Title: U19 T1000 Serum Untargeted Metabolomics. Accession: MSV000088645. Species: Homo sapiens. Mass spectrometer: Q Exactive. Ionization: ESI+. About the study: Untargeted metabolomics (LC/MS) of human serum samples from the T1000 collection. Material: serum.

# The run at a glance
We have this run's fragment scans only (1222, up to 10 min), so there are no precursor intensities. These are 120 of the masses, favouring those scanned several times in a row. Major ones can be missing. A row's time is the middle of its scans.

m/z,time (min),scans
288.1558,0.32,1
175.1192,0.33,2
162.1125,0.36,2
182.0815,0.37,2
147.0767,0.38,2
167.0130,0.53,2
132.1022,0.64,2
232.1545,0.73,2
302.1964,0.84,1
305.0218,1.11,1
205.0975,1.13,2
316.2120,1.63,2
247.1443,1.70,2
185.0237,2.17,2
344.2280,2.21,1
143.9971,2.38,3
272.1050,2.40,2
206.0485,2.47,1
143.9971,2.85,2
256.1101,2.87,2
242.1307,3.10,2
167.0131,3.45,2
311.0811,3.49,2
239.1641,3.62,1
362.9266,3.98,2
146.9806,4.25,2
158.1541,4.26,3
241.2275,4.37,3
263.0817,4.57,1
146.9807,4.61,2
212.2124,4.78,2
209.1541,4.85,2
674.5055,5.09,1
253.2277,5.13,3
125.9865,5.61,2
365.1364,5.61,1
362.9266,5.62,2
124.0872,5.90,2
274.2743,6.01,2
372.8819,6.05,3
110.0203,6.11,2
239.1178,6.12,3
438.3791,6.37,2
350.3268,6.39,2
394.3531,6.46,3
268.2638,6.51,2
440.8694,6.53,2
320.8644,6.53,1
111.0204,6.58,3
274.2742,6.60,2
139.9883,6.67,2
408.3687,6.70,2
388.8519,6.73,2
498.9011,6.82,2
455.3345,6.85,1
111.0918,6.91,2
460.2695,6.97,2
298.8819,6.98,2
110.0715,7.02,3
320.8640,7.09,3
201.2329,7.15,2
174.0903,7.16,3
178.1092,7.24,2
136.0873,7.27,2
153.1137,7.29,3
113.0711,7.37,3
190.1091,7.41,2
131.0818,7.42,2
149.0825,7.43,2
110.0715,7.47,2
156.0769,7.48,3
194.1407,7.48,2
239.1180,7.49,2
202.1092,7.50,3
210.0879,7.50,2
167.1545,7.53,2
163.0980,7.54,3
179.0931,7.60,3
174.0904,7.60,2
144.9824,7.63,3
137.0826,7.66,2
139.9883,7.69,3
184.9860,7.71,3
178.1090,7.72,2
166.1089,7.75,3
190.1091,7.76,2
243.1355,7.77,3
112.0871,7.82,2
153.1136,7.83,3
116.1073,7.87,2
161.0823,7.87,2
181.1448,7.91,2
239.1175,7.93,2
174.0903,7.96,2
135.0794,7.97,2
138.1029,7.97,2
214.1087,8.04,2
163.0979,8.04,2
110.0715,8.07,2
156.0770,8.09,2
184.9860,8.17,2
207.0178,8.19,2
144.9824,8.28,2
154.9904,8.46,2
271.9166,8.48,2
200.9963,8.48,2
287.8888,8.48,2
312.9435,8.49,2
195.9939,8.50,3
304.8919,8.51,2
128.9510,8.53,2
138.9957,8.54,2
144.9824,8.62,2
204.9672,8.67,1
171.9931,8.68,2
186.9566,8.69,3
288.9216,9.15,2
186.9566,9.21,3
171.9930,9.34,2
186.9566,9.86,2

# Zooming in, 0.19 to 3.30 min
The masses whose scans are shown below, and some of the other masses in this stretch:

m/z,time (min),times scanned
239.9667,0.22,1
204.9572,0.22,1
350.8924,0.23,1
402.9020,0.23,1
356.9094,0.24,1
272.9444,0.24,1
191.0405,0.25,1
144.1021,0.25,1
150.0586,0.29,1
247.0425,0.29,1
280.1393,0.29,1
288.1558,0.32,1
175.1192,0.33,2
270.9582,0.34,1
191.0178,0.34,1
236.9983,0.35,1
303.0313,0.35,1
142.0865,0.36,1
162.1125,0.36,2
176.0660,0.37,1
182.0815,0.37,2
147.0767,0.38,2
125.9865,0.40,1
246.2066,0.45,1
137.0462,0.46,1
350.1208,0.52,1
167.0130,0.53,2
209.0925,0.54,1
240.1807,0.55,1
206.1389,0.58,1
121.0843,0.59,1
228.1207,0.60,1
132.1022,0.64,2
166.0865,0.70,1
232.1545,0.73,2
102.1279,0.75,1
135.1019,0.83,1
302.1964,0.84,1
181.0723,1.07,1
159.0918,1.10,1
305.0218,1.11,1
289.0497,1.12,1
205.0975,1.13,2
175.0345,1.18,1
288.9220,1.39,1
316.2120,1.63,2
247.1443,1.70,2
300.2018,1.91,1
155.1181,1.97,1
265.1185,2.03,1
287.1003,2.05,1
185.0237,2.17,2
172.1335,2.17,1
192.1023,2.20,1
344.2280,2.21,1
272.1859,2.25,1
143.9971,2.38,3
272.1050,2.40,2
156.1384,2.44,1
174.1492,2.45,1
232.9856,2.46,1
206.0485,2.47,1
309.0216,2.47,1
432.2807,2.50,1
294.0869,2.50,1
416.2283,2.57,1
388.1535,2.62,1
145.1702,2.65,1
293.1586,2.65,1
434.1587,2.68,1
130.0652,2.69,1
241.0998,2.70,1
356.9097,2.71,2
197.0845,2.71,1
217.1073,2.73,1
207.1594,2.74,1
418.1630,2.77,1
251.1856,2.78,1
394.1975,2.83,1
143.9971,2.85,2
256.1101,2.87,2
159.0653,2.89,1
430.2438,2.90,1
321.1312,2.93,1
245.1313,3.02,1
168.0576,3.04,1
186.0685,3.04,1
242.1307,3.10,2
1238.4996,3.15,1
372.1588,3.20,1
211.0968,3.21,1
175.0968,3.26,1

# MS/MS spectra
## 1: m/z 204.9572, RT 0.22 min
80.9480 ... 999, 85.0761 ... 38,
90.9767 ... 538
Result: Reads as inorganic or metal-containing ion. This scan alone may not settle the call.

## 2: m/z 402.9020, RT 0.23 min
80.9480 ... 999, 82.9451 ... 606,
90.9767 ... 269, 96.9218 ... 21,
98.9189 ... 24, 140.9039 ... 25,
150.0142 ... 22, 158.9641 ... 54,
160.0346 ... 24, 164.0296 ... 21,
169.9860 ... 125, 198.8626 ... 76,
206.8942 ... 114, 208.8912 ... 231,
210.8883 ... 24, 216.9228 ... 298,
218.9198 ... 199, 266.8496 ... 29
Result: Reads as inorganic or metal-containing ion.

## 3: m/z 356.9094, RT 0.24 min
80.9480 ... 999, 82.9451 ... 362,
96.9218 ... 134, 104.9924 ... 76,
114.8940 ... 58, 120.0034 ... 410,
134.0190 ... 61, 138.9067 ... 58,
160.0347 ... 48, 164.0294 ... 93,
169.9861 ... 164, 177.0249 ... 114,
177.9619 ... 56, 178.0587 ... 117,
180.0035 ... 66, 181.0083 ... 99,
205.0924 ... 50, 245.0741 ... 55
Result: Reads as inorganic or metal-containing ion. This scan alone may not settle the call.

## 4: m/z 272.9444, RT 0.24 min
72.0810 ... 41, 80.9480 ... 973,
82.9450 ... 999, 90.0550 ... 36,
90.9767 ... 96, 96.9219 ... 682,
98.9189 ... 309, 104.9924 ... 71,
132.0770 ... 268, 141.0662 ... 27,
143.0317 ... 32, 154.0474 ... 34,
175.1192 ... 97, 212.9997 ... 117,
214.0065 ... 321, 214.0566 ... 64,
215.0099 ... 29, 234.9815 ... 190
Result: Reads as inorganic or metal-containing ion. This scan alone may not settle the call.

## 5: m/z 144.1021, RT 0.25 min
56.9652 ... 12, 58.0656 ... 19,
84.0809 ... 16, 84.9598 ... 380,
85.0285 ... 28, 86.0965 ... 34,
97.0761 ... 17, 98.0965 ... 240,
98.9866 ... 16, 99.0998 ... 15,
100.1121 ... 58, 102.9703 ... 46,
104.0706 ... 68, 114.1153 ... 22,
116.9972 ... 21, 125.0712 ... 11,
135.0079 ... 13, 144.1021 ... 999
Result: Composition C7H14NO2+; not identified further.

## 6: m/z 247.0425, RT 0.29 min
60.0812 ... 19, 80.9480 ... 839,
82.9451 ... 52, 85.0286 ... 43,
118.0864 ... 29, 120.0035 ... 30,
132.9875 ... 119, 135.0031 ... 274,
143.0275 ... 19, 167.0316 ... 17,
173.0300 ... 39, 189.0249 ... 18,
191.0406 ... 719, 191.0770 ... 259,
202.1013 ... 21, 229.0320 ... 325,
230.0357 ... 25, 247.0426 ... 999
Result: Tentative composition C7H12NaO8+. This spectrum alone may not be enough to confirm it. Some main peaks are unassigned, so the spectrum may be mixed.

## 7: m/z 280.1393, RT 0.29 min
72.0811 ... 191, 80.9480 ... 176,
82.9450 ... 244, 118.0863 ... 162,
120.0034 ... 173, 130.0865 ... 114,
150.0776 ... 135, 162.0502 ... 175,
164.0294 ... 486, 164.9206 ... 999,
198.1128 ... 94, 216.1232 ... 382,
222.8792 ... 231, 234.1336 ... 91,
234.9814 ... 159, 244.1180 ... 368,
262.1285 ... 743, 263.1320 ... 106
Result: Ion C11H22NO7+, likely [M+H]+ of C11H21NO7; structure open. Some main peaks are unassigned, so the spectrum may be mixed.

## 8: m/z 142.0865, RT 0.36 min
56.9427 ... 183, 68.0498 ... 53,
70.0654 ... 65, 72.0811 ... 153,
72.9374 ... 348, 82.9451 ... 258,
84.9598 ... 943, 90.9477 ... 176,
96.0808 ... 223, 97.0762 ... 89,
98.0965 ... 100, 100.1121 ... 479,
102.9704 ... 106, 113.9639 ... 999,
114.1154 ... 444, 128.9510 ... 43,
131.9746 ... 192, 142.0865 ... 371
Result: Ion C7H12NO2+, likely [M+H]+ of C7H11NO2; structure open. Some main peaks are unassigned, so the spectrum may be mixed.

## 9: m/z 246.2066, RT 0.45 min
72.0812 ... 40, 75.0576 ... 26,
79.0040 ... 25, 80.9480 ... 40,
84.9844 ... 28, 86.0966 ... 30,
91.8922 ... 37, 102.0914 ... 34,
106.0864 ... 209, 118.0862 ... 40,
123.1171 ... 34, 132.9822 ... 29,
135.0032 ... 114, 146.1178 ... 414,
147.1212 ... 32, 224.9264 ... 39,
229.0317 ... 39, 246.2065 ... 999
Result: Ion C13H28NO3+, likely [M+H]+ of C13H27NO3; structure open.
Peak formulas, by exact mass: 72.0812 C4H10N+; 86.0966 C5H12N+; 102.0914 C5H12NO+; 106.0864 C4H12NO2+; 118.0862 C5H12NO2+; 123.1171 C9H15+; 146.1178 C7H16NO2+; 246.2065 C13H28NO3+ precursor
Chance of each structure: CC1(C)CC(O)CC(C)(C)N1CCOCCO as [M+H]+ (in silico) (0.16); CC1(C)CC(O)CC(C)(C)N1C(C)(O)CCO as [M+H]+ (0.04); CC(C)(O)CON1C(C)(C)CC(O)CC1(C)C as [M+H]+ (0.04); CC1(C)CC(O)CC(C)(C)[N+]1(CCO)CCO as [M]+ (0.03); not listed (0.73)

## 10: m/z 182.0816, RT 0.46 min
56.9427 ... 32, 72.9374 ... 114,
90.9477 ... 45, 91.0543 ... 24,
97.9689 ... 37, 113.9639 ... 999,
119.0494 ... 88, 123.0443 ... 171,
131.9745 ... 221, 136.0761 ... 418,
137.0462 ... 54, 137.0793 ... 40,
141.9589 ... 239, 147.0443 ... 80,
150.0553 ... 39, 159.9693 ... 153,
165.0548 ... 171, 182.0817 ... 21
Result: Composition C9H12NO3+; not identified further. Some main peaks are unassigned, so the spectrum may be mixed.

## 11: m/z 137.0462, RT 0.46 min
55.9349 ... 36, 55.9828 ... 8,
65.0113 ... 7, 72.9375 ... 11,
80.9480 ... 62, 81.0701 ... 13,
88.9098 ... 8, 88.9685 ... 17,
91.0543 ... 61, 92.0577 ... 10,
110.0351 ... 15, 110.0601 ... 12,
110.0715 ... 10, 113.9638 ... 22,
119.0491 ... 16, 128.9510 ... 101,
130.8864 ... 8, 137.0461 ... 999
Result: Composition C5H5N4O+; not identified further. This scan alone may not settle the call.

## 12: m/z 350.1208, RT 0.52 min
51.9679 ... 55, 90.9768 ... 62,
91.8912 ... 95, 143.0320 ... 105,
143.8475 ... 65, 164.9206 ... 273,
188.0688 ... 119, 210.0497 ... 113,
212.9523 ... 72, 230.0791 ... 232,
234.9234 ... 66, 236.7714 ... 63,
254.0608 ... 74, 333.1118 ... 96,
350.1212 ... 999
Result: Tentative composition C15H21NNaO7+. This scan alone may not settle the call.

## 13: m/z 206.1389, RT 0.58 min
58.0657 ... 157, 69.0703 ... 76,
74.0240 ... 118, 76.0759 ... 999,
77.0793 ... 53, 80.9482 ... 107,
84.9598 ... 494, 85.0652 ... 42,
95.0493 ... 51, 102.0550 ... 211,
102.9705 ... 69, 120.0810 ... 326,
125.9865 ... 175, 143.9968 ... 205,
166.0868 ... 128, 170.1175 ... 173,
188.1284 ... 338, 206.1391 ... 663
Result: Tentatively Dexpanthenol, CC(C)(CO)C(O)C(=O)NCCCO (C9H19NO4, [M+H]+). Class: Fatty Acyls.
Peak formulas, by exact mass: 58.0657 C3H8N+; 69.0703 C5H9+; 74.0240 C2H4NO2+; 76.0759 C3H10NO+; 85.0652 C5H9O+; 95.0493 C6H7O+; 102.0550 C4H8NO2+; 120.0810 C8H10N+; 170.1175 C9H16NO2+ (2 H2O lost); 188.1284 C9H18NO3+ (H2O lost); 206.1391 C9H20NO4+ precursor
Chance of each structure for C9H19NO4 [M+H]+: Dexpanthenol, CC(C)(CO)C(O)C(=O)NCCCO (0.57); 2,4-dihydroxy-2-(3-hydroxypropylamino)-3,3-dimethylbutanal, CC(C)(CO)C(O)(C=O)NCCCO (0.03); not listed (0.40)

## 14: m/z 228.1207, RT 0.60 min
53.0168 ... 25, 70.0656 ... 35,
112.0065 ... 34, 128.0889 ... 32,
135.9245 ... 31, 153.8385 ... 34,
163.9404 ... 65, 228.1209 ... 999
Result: Comes out with scan 13, and the two masses fit one molecule, C9H19NO4, as [M+H]+ there and [M+Na]+ here. The ion is then C9H19NNaO4+.

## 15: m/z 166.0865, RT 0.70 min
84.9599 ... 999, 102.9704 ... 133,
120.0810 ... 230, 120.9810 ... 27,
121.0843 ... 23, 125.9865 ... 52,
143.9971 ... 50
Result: Composition C9H12NO2+; not identified further. Some main peaks are unassigned, so the spectrum may be mixed.

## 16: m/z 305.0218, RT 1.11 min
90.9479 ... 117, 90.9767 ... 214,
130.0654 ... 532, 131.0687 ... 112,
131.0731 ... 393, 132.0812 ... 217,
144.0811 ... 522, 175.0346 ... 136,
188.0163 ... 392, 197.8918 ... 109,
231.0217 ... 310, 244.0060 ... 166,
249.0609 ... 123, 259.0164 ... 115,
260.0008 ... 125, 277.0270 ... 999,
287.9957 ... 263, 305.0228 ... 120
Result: Probably not a sample metabolite as such: iron adduct ion, FeC12H13N2O4+.

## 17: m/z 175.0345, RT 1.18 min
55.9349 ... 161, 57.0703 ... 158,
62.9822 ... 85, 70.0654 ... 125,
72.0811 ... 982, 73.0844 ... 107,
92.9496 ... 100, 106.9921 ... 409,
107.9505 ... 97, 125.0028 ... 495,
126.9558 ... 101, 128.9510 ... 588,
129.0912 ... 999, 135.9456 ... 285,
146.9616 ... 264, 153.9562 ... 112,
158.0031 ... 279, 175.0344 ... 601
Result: Not annotated.

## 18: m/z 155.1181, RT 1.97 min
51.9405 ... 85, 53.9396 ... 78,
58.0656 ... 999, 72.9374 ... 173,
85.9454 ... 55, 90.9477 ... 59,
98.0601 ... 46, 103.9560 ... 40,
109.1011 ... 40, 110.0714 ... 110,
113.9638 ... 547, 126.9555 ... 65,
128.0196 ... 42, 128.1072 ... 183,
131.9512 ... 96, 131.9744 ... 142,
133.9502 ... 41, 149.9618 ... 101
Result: Ion C8H15N2O+, likely [M+H]+ of C8H14N2O; structure open.
Peak formulas, by exact mass: 58.0656 C3H8N+ (C5H7NO lost); 98.0601 C5H8NO+ (C3H7N lost); 128.1072 C7H14NO+ (HCN lost)
Chance of each structure for C8H14N2O [M+H]+: N-(2-cyanopropan-2-yl)-2-methylpropanamide, CC(C)C(=O)NC(C)(C)C#N (0.09); N-(1-cyanopropyl)butanamide, CCCC(=O)NC(C#N)CC (0.07); N-(1-cyanopropyl)-2-methylpropanamide, CCC(C#N)NC(=O)C(C)C (0.06); not listed (0.78)

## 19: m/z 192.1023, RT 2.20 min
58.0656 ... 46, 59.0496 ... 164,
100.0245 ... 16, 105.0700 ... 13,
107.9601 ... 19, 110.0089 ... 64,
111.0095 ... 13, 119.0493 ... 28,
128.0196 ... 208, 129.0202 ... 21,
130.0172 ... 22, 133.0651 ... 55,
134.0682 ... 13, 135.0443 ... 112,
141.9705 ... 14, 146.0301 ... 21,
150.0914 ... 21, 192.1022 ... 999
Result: Composition C11H14NO2+; not identified further. This ion alone may not settle the call.
Peak formulas, by exact mass: 58.0656 C3H8N+; 59.0496 C3H7O+; 105.0700 C8H9+ (C3H5NO2 lost); 119.0493 C8H7O+ (C3H7NO lost); 133.0651 C9H9O+ (C2H5NO lost); 135.0443 C8H7O2+ (C3H7N lost); 150.0914 C9H12NO+ (C2H2O lost); 192.1022 C11H14NO2+ precursor

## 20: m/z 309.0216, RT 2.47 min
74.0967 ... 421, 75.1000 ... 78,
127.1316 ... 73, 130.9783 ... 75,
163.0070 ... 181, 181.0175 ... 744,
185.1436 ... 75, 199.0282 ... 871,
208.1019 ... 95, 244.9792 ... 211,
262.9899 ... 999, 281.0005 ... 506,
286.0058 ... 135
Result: Probably not a sample metabolite as such: calcium adduct ion, CaC11H13N2O4S+.

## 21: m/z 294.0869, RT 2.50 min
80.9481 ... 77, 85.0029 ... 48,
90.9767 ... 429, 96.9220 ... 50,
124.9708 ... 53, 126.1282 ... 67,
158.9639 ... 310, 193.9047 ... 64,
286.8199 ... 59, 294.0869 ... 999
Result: Composition C13H18ClNNaO3+; not identified further. This ion alone may not settle the call.

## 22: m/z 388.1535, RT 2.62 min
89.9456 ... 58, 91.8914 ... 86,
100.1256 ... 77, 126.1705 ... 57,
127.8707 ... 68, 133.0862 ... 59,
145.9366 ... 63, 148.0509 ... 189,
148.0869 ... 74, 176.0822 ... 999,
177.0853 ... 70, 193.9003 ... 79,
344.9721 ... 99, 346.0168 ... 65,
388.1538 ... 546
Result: By mass alone: 148.0869 C8H10N3+, 133.0862 C6H13O3+.

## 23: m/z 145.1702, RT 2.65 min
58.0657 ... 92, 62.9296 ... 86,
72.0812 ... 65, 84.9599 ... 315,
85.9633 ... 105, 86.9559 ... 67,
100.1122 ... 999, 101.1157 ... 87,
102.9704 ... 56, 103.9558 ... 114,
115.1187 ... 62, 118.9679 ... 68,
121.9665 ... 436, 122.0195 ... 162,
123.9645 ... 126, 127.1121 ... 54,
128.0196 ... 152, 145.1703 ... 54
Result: Ion C8H21N2+, likely [M+H]+ of C8H20N2; structure open. Some main peaks are unassigned, so the spectrum may be mixed.

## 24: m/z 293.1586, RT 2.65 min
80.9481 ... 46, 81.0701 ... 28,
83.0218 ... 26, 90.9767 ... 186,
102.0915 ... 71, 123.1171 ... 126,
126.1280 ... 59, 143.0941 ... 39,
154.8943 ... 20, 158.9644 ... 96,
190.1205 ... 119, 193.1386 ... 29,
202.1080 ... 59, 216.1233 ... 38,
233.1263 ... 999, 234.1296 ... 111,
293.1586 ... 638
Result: By mass alone: 126.1280 C8H16N+, 123.1171 C9H15+, 102.0915 C5H12NO+.

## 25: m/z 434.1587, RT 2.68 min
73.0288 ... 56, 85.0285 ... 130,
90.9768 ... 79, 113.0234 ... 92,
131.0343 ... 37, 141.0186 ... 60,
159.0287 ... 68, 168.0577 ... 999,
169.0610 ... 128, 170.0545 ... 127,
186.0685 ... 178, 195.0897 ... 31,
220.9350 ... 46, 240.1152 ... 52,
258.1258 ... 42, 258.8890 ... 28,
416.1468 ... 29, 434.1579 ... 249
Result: Tentative composition C19H29ClNO8+.
Peak formulas, by exact mass: 73.0288 C3H5O2+; 85.0285 C4H5O2+; 113.0234 C5H5O3+; 141.0186 C6H5O4+; 159.0287 C6H7O5+; 168.0577 C9H11ClN+; 186.0685 C9H13ClNO+; 240.1152 C13H19ClNO+; 258.1258 C13H21ClNO2+; 434.1579 C19H29ClNO8+ precursor

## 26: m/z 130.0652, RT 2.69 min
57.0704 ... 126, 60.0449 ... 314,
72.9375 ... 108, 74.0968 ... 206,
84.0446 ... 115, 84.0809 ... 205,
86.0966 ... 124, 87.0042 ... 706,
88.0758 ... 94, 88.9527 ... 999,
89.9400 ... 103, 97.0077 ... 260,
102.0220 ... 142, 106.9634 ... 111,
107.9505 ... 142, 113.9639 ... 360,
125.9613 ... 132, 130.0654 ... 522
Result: Tentative composition C9H8N+. May be an in-source fragment. Some main peaks are unassigned, so the spectrum may be mixed.

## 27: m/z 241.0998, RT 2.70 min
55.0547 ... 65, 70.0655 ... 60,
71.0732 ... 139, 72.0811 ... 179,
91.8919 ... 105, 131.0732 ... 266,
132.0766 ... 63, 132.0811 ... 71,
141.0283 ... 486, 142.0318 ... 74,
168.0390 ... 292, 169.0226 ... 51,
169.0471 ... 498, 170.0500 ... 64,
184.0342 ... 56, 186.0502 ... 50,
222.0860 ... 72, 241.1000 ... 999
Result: By mass alone: 132.0811 C9H10N+, 72.0811 C4H10N+, 70.0655 C4H8N+, 55.0547 C4H7+.

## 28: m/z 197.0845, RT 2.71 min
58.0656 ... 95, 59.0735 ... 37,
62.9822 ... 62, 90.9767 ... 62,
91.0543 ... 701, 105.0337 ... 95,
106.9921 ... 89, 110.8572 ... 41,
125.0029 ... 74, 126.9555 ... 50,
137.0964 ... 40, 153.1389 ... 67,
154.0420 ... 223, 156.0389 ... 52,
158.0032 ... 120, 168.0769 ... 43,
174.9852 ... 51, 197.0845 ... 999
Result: [M+H]+ of C10H13ClN2; a weak lead is 1-(3-Chlorophenyl)piperazine, Clc1cccc(N2CCNCC2)c1 or something close to it. Class: Diazinanes. This scan alone may not settle the call.
Peak formulas, by exact mass: 58.0656 C3H8N+; 91.0543 C7H7+; 125.0029 C6H4ClN+•; 154.0420 C8H9ClN+ (C2H5N lost); 197.0845 C10H14ClN2+ precursor
Chance of each structure for C10H13ClN2 [M+H]+: 1-(3-Chlorophenyl)piperazine, Clc1cccc(N2CCNCC2)c1 (0.26); Para-Chlorophenylpiperazine, Clc1ccc(N2CCNCC2)cc1 (0.08); not listed (0.66)

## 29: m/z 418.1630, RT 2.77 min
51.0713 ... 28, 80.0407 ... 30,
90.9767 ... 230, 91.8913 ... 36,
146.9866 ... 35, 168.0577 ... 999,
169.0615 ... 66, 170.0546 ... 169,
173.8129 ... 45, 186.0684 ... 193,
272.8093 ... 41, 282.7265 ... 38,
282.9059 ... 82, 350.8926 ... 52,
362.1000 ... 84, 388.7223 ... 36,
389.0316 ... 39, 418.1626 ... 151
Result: Likely CC(NC(C)(C)C)C(OC1OC(C(=O)O)C(O)C(O)C1O)c1cccc(Cl)c1 or a close isomer (C19H28ClNO7, [M+H]+). Class: Organooxygen compounds.
Peak formulas, by exact mass: 168.0577 C9H11ClN+; 186.0684 C9H13ClNO+; 362.1000 C15H21ClNO7+ (C4H8 lost); 418.1626 C19H29ClNO7+ precursor

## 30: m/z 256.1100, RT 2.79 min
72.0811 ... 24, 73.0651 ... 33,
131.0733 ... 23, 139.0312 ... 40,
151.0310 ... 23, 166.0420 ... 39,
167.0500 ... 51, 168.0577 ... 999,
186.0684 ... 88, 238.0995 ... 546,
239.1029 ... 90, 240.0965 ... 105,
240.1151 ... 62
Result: Tentatively Radafaxine, CC1NC(C)(C)COC1(O)c1cccc(Cl)c1 (C13H18ClNO2, [M+H]+).
Peak formulas, by exact mass: 168.0577 C9H11ClN+ (C4H8O2 lost); 186.0684 C9H13ClNO+ (C4H6O lost); 238.0995 C13H17ClNO+ (H2O lost)
Chance of each structure for C13H18ClNO2 [M+H]+: Radafaxine, CC1NC(C)(C)COC1(O)c1cccc(Cl)c1 (0.65); hydroxybupropion, CC(NC(C)(C)CO)C(=O)c1cccc(Cl)c1 (0.10); 2-(4-chlorophenyl)-3,5,5-trimethylmorpholin-2-ol, CC1NC(C)(C)COC1(O)c1ccc(Cl)cc1 (0.09); not listed (0.16)

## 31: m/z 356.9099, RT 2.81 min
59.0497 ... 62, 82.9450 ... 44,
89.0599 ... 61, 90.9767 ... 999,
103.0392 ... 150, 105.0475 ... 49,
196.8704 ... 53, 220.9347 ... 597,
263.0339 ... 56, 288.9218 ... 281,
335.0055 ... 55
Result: By mass alone: 103.0392 C4H7O3+, 89.0599 C4H9O2+, 59.0497 C3H7O+.

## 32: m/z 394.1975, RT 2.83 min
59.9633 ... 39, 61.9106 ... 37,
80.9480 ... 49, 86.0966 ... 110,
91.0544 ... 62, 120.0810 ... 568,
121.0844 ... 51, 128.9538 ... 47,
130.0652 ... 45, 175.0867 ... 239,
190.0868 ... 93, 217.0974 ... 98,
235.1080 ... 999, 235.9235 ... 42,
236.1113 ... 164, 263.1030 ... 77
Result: Ion C19H28N3O6+, likely [M+H]+ of C19H27N3O6; structure open. Class: Polypeptides.
Peak formulas, by exact mass: 86.0966 C5H12N+; 91.0544 C7H7+; 120.0810 C8H10N+; 130.0652 C9H8N+; 175.0867 C10H11N2O+; 190.0868 C11H12NO2+; 217.0974 C12H13N2O2+; 235.1080 C12H15N2O3+; 263.1030 C13H15N2O4+

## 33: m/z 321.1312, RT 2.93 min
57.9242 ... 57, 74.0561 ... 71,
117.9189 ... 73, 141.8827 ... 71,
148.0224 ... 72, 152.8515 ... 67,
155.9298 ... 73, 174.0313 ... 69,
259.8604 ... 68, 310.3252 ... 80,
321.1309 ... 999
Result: Composition C15H22NaO6+; not identified further. This ion alone may not settle the call.

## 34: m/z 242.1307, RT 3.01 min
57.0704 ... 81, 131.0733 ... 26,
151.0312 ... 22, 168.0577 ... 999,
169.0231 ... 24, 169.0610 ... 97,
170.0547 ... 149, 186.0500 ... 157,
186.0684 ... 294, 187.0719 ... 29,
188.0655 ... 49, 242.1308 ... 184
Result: Tentatively threo-Dihydrobupropion, CC(NC(C)(C)C)C(O)c1cccc(Cl)c1 (C13H20ClNO, [M+H]+).
Peak formulas, by exact mass: 57.0704 C4H9+; 168.0577 C9H11ClN+ (C4H10O lost); 186.0684 C9H13ClNO+ (C4H8 lost); 242.1308 C13H21ClNO+ precursor
Chance of each structure for C13H20ClNO [M+H]+: threo-Dihydrobupropion, CC(NC(C)(C)C)C(O)c1cccc(Cl)c1 (0.67); not listed (0.33)

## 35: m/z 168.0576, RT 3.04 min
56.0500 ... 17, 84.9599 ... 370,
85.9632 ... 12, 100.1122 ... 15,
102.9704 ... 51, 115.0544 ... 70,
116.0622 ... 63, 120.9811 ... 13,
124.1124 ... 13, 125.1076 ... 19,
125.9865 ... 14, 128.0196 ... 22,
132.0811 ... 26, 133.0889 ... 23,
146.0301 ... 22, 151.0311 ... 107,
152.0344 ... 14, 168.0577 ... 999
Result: Composition C9H11ClN+; not identified further. This ion alone may not settle the call.

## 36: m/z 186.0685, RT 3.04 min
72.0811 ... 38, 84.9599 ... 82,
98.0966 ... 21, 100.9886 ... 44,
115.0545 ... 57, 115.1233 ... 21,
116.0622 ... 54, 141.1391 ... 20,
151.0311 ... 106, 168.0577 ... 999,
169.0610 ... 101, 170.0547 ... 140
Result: Ion C9H13ClNO+, likely [M+H]+ of C9H12ClNO; structure open. Class: Benzene and substituted derivatives.
Peak formulas, by exact mass: 151.0311 C9H8Cl+ (H2O + NH3 lost); 168.0577 C9H11ClN+ (H2O lost)
Chance of each structure for C9H12ClNO [M+H]+: 2-amino-1-(4-chlorophenyl)propan-1-ol, CC(N)C(O)c1ccc(Cl)cc1 (0.11); 2-amino-1-(2-chlorophenyl)-1-propanol, CC(N)C(O)c1ccccc1Cl (0.03); not listed (0.86)

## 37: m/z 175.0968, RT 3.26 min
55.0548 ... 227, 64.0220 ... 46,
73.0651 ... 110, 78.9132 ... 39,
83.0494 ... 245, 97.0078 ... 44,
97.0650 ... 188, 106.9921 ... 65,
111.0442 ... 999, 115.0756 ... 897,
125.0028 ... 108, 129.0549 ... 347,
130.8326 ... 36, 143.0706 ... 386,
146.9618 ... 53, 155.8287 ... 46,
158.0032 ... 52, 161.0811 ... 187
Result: Likely Dimethyl adipate, COC(=O)CCCCC(=O)OC (C8H14O4, [M+H]+). Class: Fatty Acyls.
Peak formulas, by exact mass: 55.0548 C4H7+; 73.0651 C4H9O+; 83.0494 C5H7O+ (C3H8O3 lost); 97.0650 C6H9O+ (C2H6O3 lost); 111.0442 C6H7O2+; 115.0756 C6H11O2+ (C2H4O2 lost); 129.0549 C6H9O3+ (C2H6O lost); 143.0706 C7H11O3+ (CH4O lost); 161.0811 C7H13O4+ (CH2 lost)
Chance of each structure for C8H14O4 [M+H]+: Dimethyl adipate, COC(=O)CCCCC(=O)OC (0.76); not listed (0.24)

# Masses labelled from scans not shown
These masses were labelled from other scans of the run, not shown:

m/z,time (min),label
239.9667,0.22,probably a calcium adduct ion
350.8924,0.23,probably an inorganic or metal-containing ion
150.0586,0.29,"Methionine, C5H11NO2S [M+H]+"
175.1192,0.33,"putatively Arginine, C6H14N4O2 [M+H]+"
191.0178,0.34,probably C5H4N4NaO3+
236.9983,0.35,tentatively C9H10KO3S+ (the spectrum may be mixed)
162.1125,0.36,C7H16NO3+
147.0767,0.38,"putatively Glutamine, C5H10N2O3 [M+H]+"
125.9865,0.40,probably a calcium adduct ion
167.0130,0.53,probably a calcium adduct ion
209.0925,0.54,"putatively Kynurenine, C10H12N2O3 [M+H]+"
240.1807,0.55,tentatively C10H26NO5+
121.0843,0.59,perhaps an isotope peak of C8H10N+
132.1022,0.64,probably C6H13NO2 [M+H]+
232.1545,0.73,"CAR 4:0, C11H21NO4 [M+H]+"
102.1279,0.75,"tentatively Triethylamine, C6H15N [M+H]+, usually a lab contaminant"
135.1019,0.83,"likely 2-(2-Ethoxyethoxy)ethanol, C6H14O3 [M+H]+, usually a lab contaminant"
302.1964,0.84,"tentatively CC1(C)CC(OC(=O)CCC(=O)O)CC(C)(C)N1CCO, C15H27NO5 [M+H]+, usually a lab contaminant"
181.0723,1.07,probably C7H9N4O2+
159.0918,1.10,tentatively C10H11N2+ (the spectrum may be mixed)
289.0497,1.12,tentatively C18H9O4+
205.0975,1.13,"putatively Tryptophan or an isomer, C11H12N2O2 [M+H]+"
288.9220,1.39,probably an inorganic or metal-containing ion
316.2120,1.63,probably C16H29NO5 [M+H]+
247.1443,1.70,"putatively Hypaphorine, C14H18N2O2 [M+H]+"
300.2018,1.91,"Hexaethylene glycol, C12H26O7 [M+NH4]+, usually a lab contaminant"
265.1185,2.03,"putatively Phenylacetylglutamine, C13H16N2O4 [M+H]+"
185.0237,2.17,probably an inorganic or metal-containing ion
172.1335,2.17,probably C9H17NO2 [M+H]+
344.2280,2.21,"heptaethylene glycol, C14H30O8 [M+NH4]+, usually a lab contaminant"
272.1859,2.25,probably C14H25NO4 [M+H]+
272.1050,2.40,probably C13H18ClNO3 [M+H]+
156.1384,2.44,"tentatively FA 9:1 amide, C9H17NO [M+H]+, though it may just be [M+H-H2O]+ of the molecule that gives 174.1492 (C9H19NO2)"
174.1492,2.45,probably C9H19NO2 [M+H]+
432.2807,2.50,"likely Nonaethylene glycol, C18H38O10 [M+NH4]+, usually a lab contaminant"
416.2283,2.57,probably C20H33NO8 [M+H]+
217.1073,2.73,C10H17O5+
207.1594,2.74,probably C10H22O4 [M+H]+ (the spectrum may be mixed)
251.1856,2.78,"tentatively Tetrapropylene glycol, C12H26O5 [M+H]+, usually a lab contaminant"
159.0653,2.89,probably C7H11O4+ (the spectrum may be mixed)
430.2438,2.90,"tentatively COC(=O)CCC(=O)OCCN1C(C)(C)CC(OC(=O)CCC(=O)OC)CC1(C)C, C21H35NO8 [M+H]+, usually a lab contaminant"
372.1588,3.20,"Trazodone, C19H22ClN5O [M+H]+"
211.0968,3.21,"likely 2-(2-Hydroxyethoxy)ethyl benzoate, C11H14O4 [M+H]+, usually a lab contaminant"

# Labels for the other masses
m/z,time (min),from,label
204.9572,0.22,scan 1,probably an inorganic or metal-containing ion
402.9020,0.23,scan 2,probably an inorganic or metal-containing ion
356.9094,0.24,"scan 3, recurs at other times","probably an inorganic or metal-containing ion (perhaps background, or a peak's tail)"
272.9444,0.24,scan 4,probably an inorganic or metal-containing ion
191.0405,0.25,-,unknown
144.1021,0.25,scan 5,probably C7H14NO2+
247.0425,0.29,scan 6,tentatively C7H12NaO8+ (the spectrum may be mixed)
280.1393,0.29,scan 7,probably C11H21NO7 [M+H]+ (the spectrum may be mixed)
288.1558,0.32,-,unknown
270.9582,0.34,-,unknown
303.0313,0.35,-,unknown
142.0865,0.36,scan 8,probably C7H11NO2 [M+H]+ (the spectrum may be mixed)
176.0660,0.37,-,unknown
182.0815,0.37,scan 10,probably C9H12NO3+ (the spectrum may be mixed)
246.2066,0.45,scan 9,probably C13H27NO3 [M+H]+
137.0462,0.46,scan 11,probably C5H5N4O+
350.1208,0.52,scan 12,tentatively C15H21NNaO7+
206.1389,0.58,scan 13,"tentatively Dexpanthenol, C9H19NO4 [M+H]+"
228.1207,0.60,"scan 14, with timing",probably [M+Na]+ of the molecule that gives 206.1389 (tentatively Dexpanthenol)
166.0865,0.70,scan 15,probably C9H12NO2+ (the spectrum may be mixed)
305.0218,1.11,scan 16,probably an iron adduct ion
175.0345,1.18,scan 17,unknown
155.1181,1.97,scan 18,probably C8H14N2O [M+H]+
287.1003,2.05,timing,probably [M+Na]+ of the molecule that gives 265.1185 (putatively Phenylacetylglutamine)
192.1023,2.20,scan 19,probably C11H14NO2+
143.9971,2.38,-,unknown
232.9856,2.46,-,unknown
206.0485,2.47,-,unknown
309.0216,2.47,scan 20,probably a calcium adduct ion
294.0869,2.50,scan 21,probably C13H18ClNNaO3+
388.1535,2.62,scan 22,unknown
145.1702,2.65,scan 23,probably C8H20N2 [M+H]+ (the spectrum may be mixed)
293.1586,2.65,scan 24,unknown
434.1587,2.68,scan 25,tentatively C19H29ClNO8+
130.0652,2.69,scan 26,tentatively C9H8N+ (the spectrum may be mixed)
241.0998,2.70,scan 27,unknown
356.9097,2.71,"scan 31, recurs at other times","unknown (perhaps background, or a peak's tail)"
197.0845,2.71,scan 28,"tentatively 1-(3-Chlorophenyl)piperazine or an isomer, C10H13ClN2 [M+H]+"
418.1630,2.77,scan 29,"likely CC(NC(C)(C)C)C(OC1OC(C(=O)O)C(O)C(O)C1O)c1cccc(Cl)c1 or an isomer, C19H28ClNO7 [M+H]+"
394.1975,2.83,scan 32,probably C19H27N3O6 [M+H]+
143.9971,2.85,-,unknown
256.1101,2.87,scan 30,"tentatively Radafaxine, C13H18ClNO2 [M+H]+"
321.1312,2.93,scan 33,probably C15H22NaO6+
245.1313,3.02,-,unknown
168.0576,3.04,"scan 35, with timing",probably [M+H-H2O]+ of the molecule that gives 186.0685 (C9H12ClNO)
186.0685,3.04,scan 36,probably C9H12ClNO [M+H]+
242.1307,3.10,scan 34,"tentatively threo-Dihydrobupropion, C13H20ClNO [M+H]+"
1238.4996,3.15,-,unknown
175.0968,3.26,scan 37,"likely Dimethyl adipate, C8H14O4 [M+H]+, usually a lab contaminant"

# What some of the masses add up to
- At 0.58 min, 2 masses probably come from one molecule, tentatively Dexpanthenol (C9H19NO4): 206.1389 [M+H]+ and 228.1207 [M+Na]+.
- At 2.03 min, 2 masses probably come from one molecule, putatively Phenylacetylglutamine (C13H16N2O4): 265.1185 [M+H]+ and 287.1003 [M+Na]+.
- At 3.04 min, 2 masses probably come from one molecule, C9H12ClNO: 186.0685 [M+H]+ and 168.0576 [M+H-H2O]+.